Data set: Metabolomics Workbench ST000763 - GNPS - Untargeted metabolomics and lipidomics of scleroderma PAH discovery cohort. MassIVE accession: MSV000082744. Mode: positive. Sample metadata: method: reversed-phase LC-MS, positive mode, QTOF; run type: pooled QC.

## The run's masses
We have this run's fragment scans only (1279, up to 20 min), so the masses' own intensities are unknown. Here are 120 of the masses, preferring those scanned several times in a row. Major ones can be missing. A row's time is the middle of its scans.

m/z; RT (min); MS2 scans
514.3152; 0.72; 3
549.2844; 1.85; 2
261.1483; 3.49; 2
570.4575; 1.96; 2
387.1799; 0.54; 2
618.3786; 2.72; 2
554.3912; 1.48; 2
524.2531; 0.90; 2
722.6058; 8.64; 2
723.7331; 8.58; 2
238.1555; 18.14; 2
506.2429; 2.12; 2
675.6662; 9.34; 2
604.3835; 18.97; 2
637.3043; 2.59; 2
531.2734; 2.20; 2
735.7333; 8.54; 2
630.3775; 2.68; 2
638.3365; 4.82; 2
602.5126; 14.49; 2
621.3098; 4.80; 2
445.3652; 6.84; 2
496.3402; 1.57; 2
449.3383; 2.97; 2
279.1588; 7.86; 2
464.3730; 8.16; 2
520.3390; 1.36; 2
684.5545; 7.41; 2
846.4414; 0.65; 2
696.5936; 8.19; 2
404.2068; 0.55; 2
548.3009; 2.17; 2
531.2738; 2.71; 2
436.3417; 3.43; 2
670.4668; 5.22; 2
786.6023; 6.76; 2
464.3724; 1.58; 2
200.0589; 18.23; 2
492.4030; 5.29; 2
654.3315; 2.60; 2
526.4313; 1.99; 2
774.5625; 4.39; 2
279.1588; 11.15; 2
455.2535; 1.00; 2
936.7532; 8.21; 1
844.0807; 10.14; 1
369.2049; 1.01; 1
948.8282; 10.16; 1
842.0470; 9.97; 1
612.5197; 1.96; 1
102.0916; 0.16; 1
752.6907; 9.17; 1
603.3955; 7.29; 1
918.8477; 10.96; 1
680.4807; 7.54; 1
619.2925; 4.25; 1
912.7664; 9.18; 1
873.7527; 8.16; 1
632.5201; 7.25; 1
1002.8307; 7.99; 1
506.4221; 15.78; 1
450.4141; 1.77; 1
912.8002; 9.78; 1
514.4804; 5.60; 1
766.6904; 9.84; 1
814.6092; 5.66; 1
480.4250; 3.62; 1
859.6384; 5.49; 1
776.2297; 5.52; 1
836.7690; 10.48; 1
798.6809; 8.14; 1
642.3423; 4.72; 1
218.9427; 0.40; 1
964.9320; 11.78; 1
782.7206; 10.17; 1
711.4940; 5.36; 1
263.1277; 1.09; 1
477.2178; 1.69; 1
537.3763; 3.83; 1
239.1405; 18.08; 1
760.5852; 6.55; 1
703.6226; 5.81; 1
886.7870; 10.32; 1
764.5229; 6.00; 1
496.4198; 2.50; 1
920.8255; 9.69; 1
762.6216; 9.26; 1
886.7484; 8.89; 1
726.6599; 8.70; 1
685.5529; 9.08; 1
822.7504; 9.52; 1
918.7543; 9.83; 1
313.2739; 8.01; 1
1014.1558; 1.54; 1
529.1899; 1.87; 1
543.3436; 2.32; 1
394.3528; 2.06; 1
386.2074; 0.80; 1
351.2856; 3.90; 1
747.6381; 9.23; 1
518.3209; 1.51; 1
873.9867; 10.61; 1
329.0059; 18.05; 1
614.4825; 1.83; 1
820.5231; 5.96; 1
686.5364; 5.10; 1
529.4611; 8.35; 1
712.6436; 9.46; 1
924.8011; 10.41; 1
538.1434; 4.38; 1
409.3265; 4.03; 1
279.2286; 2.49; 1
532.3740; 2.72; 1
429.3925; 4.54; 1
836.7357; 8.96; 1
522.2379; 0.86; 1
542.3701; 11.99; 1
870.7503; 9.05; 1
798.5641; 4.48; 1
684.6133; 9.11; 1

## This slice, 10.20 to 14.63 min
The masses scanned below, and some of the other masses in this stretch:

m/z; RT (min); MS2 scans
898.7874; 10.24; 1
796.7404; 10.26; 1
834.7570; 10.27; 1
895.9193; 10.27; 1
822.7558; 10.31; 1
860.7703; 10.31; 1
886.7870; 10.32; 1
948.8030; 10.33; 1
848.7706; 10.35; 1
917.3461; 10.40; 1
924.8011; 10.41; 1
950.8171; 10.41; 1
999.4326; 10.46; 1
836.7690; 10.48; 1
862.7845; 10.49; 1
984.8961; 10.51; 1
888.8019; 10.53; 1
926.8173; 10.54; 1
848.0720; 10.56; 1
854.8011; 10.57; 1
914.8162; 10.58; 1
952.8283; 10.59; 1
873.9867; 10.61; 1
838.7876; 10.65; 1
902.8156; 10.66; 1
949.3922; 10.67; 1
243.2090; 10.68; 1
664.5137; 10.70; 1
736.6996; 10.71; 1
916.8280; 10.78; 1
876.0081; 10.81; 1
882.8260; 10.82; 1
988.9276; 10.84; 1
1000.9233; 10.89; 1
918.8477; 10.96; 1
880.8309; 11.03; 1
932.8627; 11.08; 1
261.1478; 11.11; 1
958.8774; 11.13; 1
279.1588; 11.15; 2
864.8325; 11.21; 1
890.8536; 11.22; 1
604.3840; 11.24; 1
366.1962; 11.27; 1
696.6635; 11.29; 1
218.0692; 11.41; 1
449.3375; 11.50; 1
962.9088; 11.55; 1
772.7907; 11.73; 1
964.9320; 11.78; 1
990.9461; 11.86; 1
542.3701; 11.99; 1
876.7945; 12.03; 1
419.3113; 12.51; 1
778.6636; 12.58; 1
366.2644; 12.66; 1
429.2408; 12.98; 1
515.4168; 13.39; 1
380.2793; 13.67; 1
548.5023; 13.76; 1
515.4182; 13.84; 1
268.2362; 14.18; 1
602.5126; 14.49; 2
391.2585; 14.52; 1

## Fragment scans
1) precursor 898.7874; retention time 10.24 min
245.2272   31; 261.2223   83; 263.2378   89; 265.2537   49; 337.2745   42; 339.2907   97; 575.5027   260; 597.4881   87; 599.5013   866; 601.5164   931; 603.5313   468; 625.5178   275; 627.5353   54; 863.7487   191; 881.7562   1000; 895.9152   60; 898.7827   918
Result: Level 3: TG 54:5 | C57H100O6 | [M+NH4]+. Sum composition; the individual chains are not resolved.
Peak formulas, by exact mass: m/z 261.2223 C18H29O+; m/z 263.2378 C18H31O+; m/z 265.2537 C18H33O+; m/z 337.2745 C21H37O3+; m/z 339.2907 C21H39O3+; m/z 575.5027 C37H67O4+; m/z 597.4881 C39H65O4+; m/z 625.5178 C41H69O4+; m/z 627.5353 C41H71O4+; m/z 863.7487 C57H99O5+ (H2O + NH3 lost); m/z 898.7827 C57H104NO6+ (precursor)

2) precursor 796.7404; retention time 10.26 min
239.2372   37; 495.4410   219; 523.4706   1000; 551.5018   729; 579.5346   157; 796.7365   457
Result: [M+NH4]+ of TG 46:0, C49H94O6 (rule-based lipid annotation).
Peak formulas, by exact mass: m/z 495.4410 C31H59O4+; m/z 523.4706 C33H63O4+; m/z 551.5018 C35H67O4+; m/z 579.5346 C37H71O4+; m/z 796.7365 C49H98NO6+ (precursor)

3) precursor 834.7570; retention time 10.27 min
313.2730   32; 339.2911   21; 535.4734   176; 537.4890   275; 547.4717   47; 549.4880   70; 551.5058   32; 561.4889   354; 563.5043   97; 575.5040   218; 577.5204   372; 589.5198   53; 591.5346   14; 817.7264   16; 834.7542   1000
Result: Level 3: TG 49:2 | C52H96O6 | [M+NH4]+. Only the total of carbons and double bonds is known.
Peak formulas, by exact mass: m/z 313.2730 C19H37O3+; m/z 339.2911 C21H39O3+; m/z 535.4734 C34H63O4+; m/z 537.4890 C34H65O4+; m/z 547.4717 C35H63O4+; m/z 549.4880 C35H65O4+; m/z 551.5058 C35H67O4+; m/z 561.4889 C36H65O4+; m/z 563.5043 C36H67O4+; m/z 575.5040 C37H67O4+; m/z 577.5204 C37H69O4+; m/z 589.5198 C38H69O4+; m/z 817.7264 C52H97O6+ (NH3 lost); m/z 834.7542 C52H100NO6+ (precursor)

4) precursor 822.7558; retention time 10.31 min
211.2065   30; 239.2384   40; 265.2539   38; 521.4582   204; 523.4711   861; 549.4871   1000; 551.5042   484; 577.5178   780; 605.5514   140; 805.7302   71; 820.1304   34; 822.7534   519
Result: Lipid: TG 48:1 (C51H96O6, [M+NH4]+). Only the total of carbons and double bonds is known.
Peak formulas, by exact mass: m/z 521.4582 C33H61O4+; m/z 523.4711 C33H63O4+; m/z 549.4871 C35H65O4+; m/z 551.5042 C35H67O4+; m/z 577.5178 C37H69O4+; m/z 605.5514 C39H73O4+; m/z 805.7302 C51H97O6+ (NH3 lost); m/z 822.7534 C51H100NO6+ (precursor)

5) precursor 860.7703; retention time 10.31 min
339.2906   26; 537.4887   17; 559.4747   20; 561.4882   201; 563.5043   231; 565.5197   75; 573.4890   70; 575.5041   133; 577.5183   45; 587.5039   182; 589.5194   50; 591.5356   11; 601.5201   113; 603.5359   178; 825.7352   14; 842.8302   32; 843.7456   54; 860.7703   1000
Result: Level 3: TG 51:3 | C54H98O6 | [M+NH4]+.
Peak formulas, by exact mass: m/z 339.2906 C21H39O3+; m/z 537.4887 C34H65O4+; m/z 559.4747 C36H63O4+; m/z 561.4882 C36H65O4+; m/z 563.5043 C36H67O4+; m/z 565.5197 C36H69O4+; m/z 573.4890 C37H65O4+; m/z 575.5041 C37H67O4+; m/z 577.5183 C37H69O4+; m/z 587.5039 C38H67O4+; m/z 589.5194 C38H69O4+; m/z 591.5356 C38H71O4+; m/z 601.5201 C39H69O4+; m/z 603.5359 C39H71O4+; m/z 825.7352 C54H97O5+ (H2O + NH3 lost); m/z 843.7456 C54H99O6+ (NH3 lost); m/z 860.7703 C54H102NO6+ (precursor)

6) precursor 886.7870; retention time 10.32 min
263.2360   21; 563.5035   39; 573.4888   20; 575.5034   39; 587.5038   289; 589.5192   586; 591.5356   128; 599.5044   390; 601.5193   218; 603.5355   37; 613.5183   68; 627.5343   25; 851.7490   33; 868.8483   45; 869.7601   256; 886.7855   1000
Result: triacylglycerol; TG 53:4; C56H100O6; [M+NH4]+. Only the total of carbons and double bonds is known.
Peak formulas, by exact mass: m/z 563.5035 C36H67O4+; m/z 575.5034 C37H67O4+; m/z 587.5038 C38H67O4+; m/z 589.5192 C38H69O4+; m/z 591.5356 C38H71O4+; m/z 599.5044 C39H67O4+; m/z 601.5193 C39H69O4+; m/z 603.5355 C39H71O4+; m/z 613.5183 C40H69O4+; m/z 627.5343 C41H71O4+; m/z 851.7490 C56H99O5+ (H2O + NH3 lost); m/z 869.7601 C56H101O6+ (NH3 lost); m/z 886.7855 C56H104NO6+ (precursor)

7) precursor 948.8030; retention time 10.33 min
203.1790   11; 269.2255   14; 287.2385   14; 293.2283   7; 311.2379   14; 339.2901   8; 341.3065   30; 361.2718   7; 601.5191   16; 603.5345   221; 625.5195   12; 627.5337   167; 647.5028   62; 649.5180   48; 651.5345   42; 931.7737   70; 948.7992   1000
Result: Level 3: TG 58:8 | C61H102O6 | [M+NH4]+.
Peak formulas, by exact mass: m/z 203.1790 C15H23+; m/z 287.2385 C20H31O+; m/z 311.2379 C22H31O+; m/z 341.3065 C21H41O3+; m/z 601.5191 C39H69O4+; m/z 603.5345 C39H71O4+; m/z 625.5195 C41H69O4+; m/z 627.5337 C41H71O4+; m/z 647.5028 C43H67O4+; m/z 649.5180 C43H69O4+; m/z 651.5345 C43H71O4+; m/z 931.7737 C61H103O6+ (NH3 lost); m/z 948.7992 C61H106NO6+ (precursor)

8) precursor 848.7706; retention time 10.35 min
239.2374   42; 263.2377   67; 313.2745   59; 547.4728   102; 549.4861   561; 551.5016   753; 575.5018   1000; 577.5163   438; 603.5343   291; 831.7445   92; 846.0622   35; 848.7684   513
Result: [M+NH4]+ of TG 50:2, C53H98O6 (rule-based lipid annotation). Only the total of carbons and double bonds is known.
Peak formulas, by exact mass: m/z 239.2374 C16H31O+; m/z 263.2377 C18H31O+; m/z 313.2745 C19H37O3+; m/z 547.4728 C35H63O4+; m/z 549.4861 C35H65O4+; m/z 575.5018 C37H67O4+; m/z 603.5343 C39H71O4+; m/z 831.7445 C53H99O6+ (NH3 lost); m/z 848.7684 C53H102NO6+ (precursor)

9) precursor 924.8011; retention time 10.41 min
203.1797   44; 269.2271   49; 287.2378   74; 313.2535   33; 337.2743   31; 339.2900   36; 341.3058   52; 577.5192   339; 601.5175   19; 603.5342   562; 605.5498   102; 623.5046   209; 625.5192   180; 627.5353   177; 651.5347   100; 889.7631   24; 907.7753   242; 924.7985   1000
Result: Lipid: TG 56:6 (C59H102O6, [M+NH4]+). Sum composition; the individual chains are not resolved.
Peak formulas, by exact mass: m/z 203.1797 C15H23+; m/z 269.2271 C20H29+; m/z 287.2378 C20H31O+; m/z 313.2535 C22H33O+; m/z 337.2743 C21H37O3+; m/z 339.2900 C21H39O3+; m/z 341.3058 C21H41O3+; m/z 577.5192 C37H69O4+; m/z 603.5342 C39H71O4+; m/z 605.5498 C39H73O4+; m/z 623.5046 C41H67O4+; m/z 625.5192 C41H69O4+; m/z 627.5353 C41H71O4+; m/z 651.5347 C43H71O4+; m/z 889.7631 C59H101O5+ (H2O + NH3 lost); m/z 907.7753 C59H103O6+ (NH3 lost); m/z 924.7985 C59H106NO6+ (precursor)

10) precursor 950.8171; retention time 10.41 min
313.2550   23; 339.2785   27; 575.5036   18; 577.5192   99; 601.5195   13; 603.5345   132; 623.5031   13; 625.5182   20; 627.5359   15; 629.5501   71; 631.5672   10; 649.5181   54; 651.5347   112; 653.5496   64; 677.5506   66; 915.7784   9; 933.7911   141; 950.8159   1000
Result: Lipid: TG 58:7 (C61H104O6, [M+NH4]+).
Peak formulas, by exact mass: m/z 313.2550 C22H33O+; m/z 575.5036 C37H67O4+; m/z 577.5192 C37H69O4+; m/z 601.5195 C39H69O4+; m/z 603.5345 C39H71O4+; m/z 623.5031 C41H67O4+; m/z 625.5182 C41H69O4+; m/z 627.5359 C41H71O4+; m/z 629.5501 C41H73O4+; m/z 631.5672 C41H75O4+; m/z 649.5181 C43H69O4+; m/z 651.5347 C43H71O4+; m/z 653.5496 C43H73O4+; m/z 677.5506 C45H73O4+; m/z 915.7784 C61H103O5+ (H2O + NH3 lost); m/z 933.7911 C61H105O6+ (NH3 lost); m/z 950.8159 C61H108NO6+ (precursor)

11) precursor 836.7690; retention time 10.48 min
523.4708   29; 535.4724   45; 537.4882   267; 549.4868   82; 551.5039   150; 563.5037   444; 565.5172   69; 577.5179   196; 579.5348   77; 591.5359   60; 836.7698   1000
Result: [M+NH4]+ of TG 49:1, C52H98O6 (rule-based lipid annotation).
Peak formulas, by exact mass: m/z 523.4708 C33H63O4+; m/z 535.4724 C34H63O4+; m/z 537.4882 C34H65O4+; m/z 549.4868 C35H65O4+; m/z 551.5039 C35H67O4+; m/z 563.5037 C36H67O4+; m/z 577.5179 C37H69O4+; m/z 579.5348 C37H71O4+; m/z 591.5359 C38H71O4+; m/z 836.7698 C52H102NO6+ (precursor)

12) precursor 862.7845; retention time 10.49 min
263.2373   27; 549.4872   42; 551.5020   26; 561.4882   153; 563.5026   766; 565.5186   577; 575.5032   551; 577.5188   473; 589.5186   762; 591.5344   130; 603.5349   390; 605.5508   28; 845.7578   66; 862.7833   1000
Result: Level 3: TG 51:2 | C54H100O6 | [M+NH4]+. Only the total of carbons and double bonds is known.
Peak formulas, by exact mass: m/z 549.4872 C35H65O4+; m/z 561.4882 C36H65O4+; m/z 563.5026 C36H67O4+; m/z 565.5186 C36H69O4+; m/z 575.5032 C37H67O4+; m/z 577.5188 C37H69O4+; m/z 589.5186 C38H69O4+; m/z 591.5344 C38H71O4+; m/z 603.5349 C39H71O4+; m/z 845.7578 C54H101O6+ (NH3 lost); m/z 862.7833 C54H104NO6+ (precursor)

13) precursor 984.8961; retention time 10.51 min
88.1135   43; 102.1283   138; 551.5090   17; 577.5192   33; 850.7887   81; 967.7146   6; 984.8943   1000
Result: Best ion formula, uncertain: C63H118NO6+. Likely class: Glycerolipids.
Peak formulas, by exact mass: m/z 551.5090 C38H65NO+•; m/z 577.5192 C37H69O4+; m/z 850.7887 C53H104NO6+; m/z 984.8943 C63H118NO6+ (precursor)

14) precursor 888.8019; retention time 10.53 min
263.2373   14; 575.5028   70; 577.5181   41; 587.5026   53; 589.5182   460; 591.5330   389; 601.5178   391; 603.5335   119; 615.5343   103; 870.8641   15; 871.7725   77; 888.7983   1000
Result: Lipid: TG 53:3 (C56H102O6, [M+NH4]+). Only the total of carbons and double bonds is known.
Peak formulas, by exact mass: m/z 575.5028 C37H67O4+; m/z 577.5181 C37H69O4+; m/z 587.5026 C38H67O4+; m/z 589.5182 C38H69O4+; m/z 591.5330 C38H71O4+; m/z 601.5178 C39H69O4+; m/z 603.5335 C39H71O4+; m/z 615.5343 C40H71O4+; m/z 871.7725 C56H103O6+ (NH3 lost); m/z 888.7983 C56H106NO6+ (precursor)

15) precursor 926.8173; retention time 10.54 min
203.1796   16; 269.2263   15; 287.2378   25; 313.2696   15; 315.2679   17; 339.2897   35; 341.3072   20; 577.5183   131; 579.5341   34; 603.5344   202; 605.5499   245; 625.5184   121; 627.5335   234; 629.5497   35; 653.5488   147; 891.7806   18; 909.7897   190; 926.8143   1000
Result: triacylglycerol; TG 56:5; C59H104O6; [M+NH4]+.
Peak formulas, by exact mass: m/z 203.1796 C15H23+; m/z 269.2263 C20H29+; m/z 287.2378 C20H31O+; m/z 315.2679 C22H35O+; m/z 339.2897 C21H39O3+; m/z 341.3072 C21H41O3+; m/z 577.5183 C37H69O4+; m/z 579.5341 C37H71O4+; m/z 603.5344 C39H71O4+; m/z 605.5499 C39H73O4+; m/z 625.5184 C41H69O4+; m/z 627.5335 C41H71O4+; m/z 629.5497 C41H73O4+; m/z 653.5488 C43H73O4+; m/z 891.7806 C59H103O5+ (H2O + NH3 lost); m/z 909.7897 C59H105O6+ (NH3 lost); m/z 926.8143 C59H108NO6+ (precursor)

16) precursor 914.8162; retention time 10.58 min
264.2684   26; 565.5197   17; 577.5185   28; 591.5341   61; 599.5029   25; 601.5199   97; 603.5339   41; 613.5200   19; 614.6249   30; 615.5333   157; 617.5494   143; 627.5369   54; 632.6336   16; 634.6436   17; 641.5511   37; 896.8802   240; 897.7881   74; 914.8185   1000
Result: Level 3: TG 55:4 | C58H104O6 | [M+NH4]+.
Peak formulas, by exact mass: m/z 264.2684 C18H34N+; m/z 565.5197 C36H69O4+; m/z 577.5185 C37H69O4+; m/z 591.5341 C38H71O4+; m/z 599.5029 C39H67O4+; m/z 601.5199 C39H69O4+; m/z 603.5339 C39H71O4+; m/z 613.5200 C40H69O4+; m/z 614.6249 C42H80NO+; m/z 615.5333 C40H71O4+; m/z 617.5494 C40H73O4+; m/z 627.5369 C41H71O4+; m/z 632.6336 C42H82NO2+; m/z 641.5511 C42H73O4+; m/z 897.7881 C58H105O6+ (NH3 lost); m/z 914.8185 C58H108NO6+ (precursor)

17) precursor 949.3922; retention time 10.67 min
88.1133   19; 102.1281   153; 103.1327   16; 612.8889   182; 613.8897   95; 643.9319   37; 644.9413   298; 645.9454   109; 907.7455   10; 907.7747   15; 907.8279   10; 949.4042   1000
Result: Fragments with one fitting formula: 102.1281 C6H16N+, 88.1133 C5H14N+. No confident formula. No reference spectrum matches.

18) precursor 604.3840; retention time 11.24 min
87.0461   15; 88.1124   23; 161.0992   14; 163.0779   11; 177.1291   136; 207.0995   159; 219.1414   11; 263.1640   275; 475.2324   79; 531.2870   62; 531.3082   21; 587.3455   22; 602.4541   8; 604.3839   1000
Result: Best ion formula, uncertain: C34H54NO8+. This spectrum alone may not be enough to confirm it.

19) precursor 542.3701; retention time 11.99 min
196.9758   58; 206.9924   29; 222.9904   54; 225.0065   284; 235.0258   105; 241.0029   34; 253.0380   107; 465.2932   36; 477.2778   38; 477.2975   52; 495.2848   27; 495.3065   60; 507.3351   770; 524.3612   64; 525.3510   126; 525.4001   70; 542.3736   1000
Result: Losses from the precursor: H2O + NH3 to 507.3351. Candidate ion formulas, none certain: C26H58NO6P2+ 0.25. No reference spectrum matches.

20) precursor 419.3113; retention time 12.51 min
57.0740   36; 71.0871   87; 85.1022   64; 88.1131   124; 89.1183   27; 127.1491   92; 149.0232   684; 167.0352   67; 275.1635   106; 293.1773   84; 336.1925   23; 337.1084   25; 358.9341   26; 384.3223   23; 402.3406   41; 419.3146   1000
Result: Fragments with one fitting formula: 127.1491 C9H19+, 88.1131 C5H14N+, 85.1022 C6H13+. No confident formula. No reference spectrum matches.

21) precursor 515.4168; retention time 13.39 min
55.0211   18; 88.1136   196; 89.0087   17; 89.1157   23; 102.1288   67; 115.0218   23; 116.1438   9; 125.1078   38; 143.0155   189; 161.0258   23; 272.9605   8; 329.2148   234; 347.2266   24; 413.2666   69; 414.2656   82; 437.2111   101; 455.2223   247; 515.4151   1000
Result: Fragments with one fitting formula: 125.1078 C7H13N2+, 102.1288 C6H16N+. No confident formula. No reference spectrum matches.

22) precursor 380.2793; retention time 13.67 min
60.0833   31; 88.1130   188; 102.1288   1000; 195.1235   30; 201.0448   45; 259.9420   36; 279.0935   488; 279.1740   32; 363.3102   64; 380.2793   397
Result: Fragments with one fitting formula: 102.1288 C6H16N+, 88.1130 C5H14N+. No confident formula. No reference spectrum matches.

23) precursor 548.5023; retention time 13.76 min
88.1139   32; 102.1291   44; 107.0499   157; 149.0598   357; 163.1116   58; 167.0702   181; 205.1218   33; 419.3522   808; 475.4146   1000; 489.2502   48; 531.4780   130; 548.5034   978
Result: Likely Irganox 1076, CCCCCCCCCCCCCCCCCCOC(=O)CCc1cc(C(C)(C)C)c(O)c(C(C)(C)C)c1 or a close isomer (C35H62O3, [M+NH4]+).
Candidates for C35H62O3 [M+NH4]+, with the chance of each: Irganox 1076, CCCCCCCCCCCCCCCCCCOC(=O)CCc1cc(C(C)(C)C)c(O)c(C(C)(C)C)c1 0.43; octadecyl 3-(2,3-ditert-butyl-4-hydroxyphenyl)propanoate, CCCCCCCCCCCCCCCCCCOC(=O)CCc1ccc(O)c(C(C)(C)C)c1C(C)(C)C 0.03; none of these 0.54
Peak formulas, by exact mass: m/z 107.0499 C7H7O+; m/z 149.0598 C9H9O2+; m/z 163.1116 C11H15O+; m/z 167.0702 C9H11O3+; m/z 419.3522 C27H47O3+; m/z 475.4146 C31H55O3+ (C4H11N lost); m/z 531.4780 C35H63O3+ (NH3 lost); m/z 548.5034 C35H66NO3+ (precursor)

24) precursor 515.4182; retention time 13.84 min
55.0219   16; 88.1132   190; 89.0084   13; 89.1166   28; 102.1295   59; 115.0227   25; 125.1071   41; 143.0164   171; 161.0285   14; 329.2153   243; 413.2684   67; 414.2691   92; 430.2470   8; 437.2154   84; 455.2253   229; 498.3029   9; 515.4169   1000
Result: Fragments with one fitting formula: 125.1071 C7H13N2+, 88.1132 C5H14N+. No confident formula. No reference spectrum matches.

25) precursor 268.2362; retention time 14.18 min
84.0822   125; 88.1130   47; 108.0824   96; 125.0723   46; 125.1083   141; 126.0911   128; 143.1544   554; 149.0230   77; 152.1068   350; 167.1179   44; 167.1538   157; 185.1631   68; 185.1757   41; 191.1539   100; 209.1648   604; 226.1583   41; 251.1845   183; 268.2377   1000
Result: Fragments with one fitting formula: 143.1544 C8H19N2+, 88.1130 C5H14N+. No confident formula. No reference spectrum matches.

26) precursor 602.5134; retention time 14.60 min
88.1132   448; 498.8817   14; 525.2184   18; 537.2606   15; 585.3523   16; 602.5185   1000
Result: Fragments with one fitting formula: 88.1132 C5H14N+. Candidate ion formulas, none certain: C38H68NO4+ 0.54. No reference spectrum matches.

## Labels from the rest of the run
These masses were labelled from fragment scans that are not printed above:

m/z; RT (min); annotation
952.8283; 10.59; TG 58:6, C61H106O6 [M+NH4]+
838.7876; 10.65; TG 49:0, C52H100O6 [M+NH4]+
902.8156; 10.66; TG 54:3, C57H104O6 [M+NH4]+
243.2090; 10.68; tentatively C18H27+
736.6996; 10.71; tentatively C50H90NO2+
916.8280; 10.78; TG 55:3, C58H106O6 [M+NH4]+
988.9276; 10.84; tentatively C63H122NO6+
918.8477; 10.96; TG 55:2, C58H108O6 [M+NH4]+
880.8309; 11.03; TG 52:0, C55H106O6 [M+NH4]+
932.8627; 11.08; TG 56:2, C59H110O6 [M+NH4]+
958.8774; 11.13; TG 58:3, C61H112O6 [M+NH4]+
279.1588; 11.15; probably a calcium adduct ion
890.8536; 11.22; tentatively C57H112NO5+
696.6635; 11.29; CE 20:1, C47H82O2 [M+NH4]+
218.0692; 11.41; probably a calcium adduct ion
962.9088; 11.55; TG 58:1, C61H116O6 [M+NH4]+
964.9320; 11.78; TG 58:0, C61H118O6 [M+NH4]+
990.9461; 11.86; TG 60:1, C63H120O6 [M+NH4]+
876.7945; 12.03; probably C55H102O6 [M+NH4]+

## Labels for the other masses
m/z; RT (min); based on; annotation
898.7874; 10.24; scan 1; TG 54:5, C57H100O6 [M+NH4]+
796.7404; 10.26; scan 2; TG 46:0, C49H94O6 [M+NH4]+
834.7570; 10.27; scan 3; TG 49:2, C52H96O6 [M+NH4]+
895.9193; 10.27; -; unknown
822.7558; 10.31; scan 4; TG 48:1, C51H96O6 [M+NH4]+
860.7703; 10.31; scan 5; TG 51:3, C54H98O6 [M+NH4]+
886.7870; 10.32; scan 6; TG 53:4, C56H100O6 [M+NH4]+
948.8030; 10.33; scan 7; TG 58:8, C61H102O6 [M+NH4]+
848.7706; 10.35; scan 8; TG 50:2, C53H98O6 [M+NH4]+
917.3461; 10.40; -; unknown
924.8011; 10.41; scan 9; TG 56:6, C59H102O6 [M+NH4]+
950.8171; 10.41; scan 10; TG 58:7, C61H104O6 [M+NH4]+
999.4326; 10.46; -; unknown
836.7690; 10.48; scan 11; TG 49:1, C52H98O6 [M+NH4]+
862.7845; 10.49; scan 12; TG 51:2, C54H100O6 [M+NH4]+
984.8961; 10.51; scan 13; tentatively C63H118NO6+
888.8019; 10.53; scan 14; TG 53:3, C56H102O6 [M+NH4]+
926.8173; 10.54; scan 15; TG 56:5, C59H104O6 [M+NH4]+
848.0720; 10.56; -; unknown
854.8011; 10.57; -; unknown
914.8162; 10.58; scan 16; TG 55:4, C58H104O6 [M+NH4]+
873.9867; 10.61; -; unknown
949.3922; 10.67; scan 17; unknown
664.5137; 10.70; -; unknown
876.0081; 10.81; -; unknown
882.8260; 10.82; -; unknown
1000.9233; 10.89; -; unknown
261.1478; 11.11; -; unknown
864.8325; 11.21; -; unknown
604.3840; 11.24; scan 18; tentatively C34H54NO8+
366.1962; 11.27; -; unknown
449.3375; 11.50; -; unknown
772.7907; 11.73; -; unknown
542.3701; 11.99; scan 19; unknown
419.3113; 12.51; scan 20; unknown
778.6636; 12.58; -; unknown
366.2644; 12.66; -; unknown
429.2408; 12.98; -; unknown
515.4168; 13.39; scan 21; unknown
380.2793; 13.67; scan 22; unknown
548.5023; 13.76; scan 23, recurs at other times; likely Irganox 1076 or an isomer, C35H62O3 [M+NH4]+, usually a lab contaminant (perhaps background, or a peak's tail)
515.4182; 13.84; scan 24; unknown
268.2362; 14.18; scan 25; unknown
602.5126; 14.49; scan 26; unknown
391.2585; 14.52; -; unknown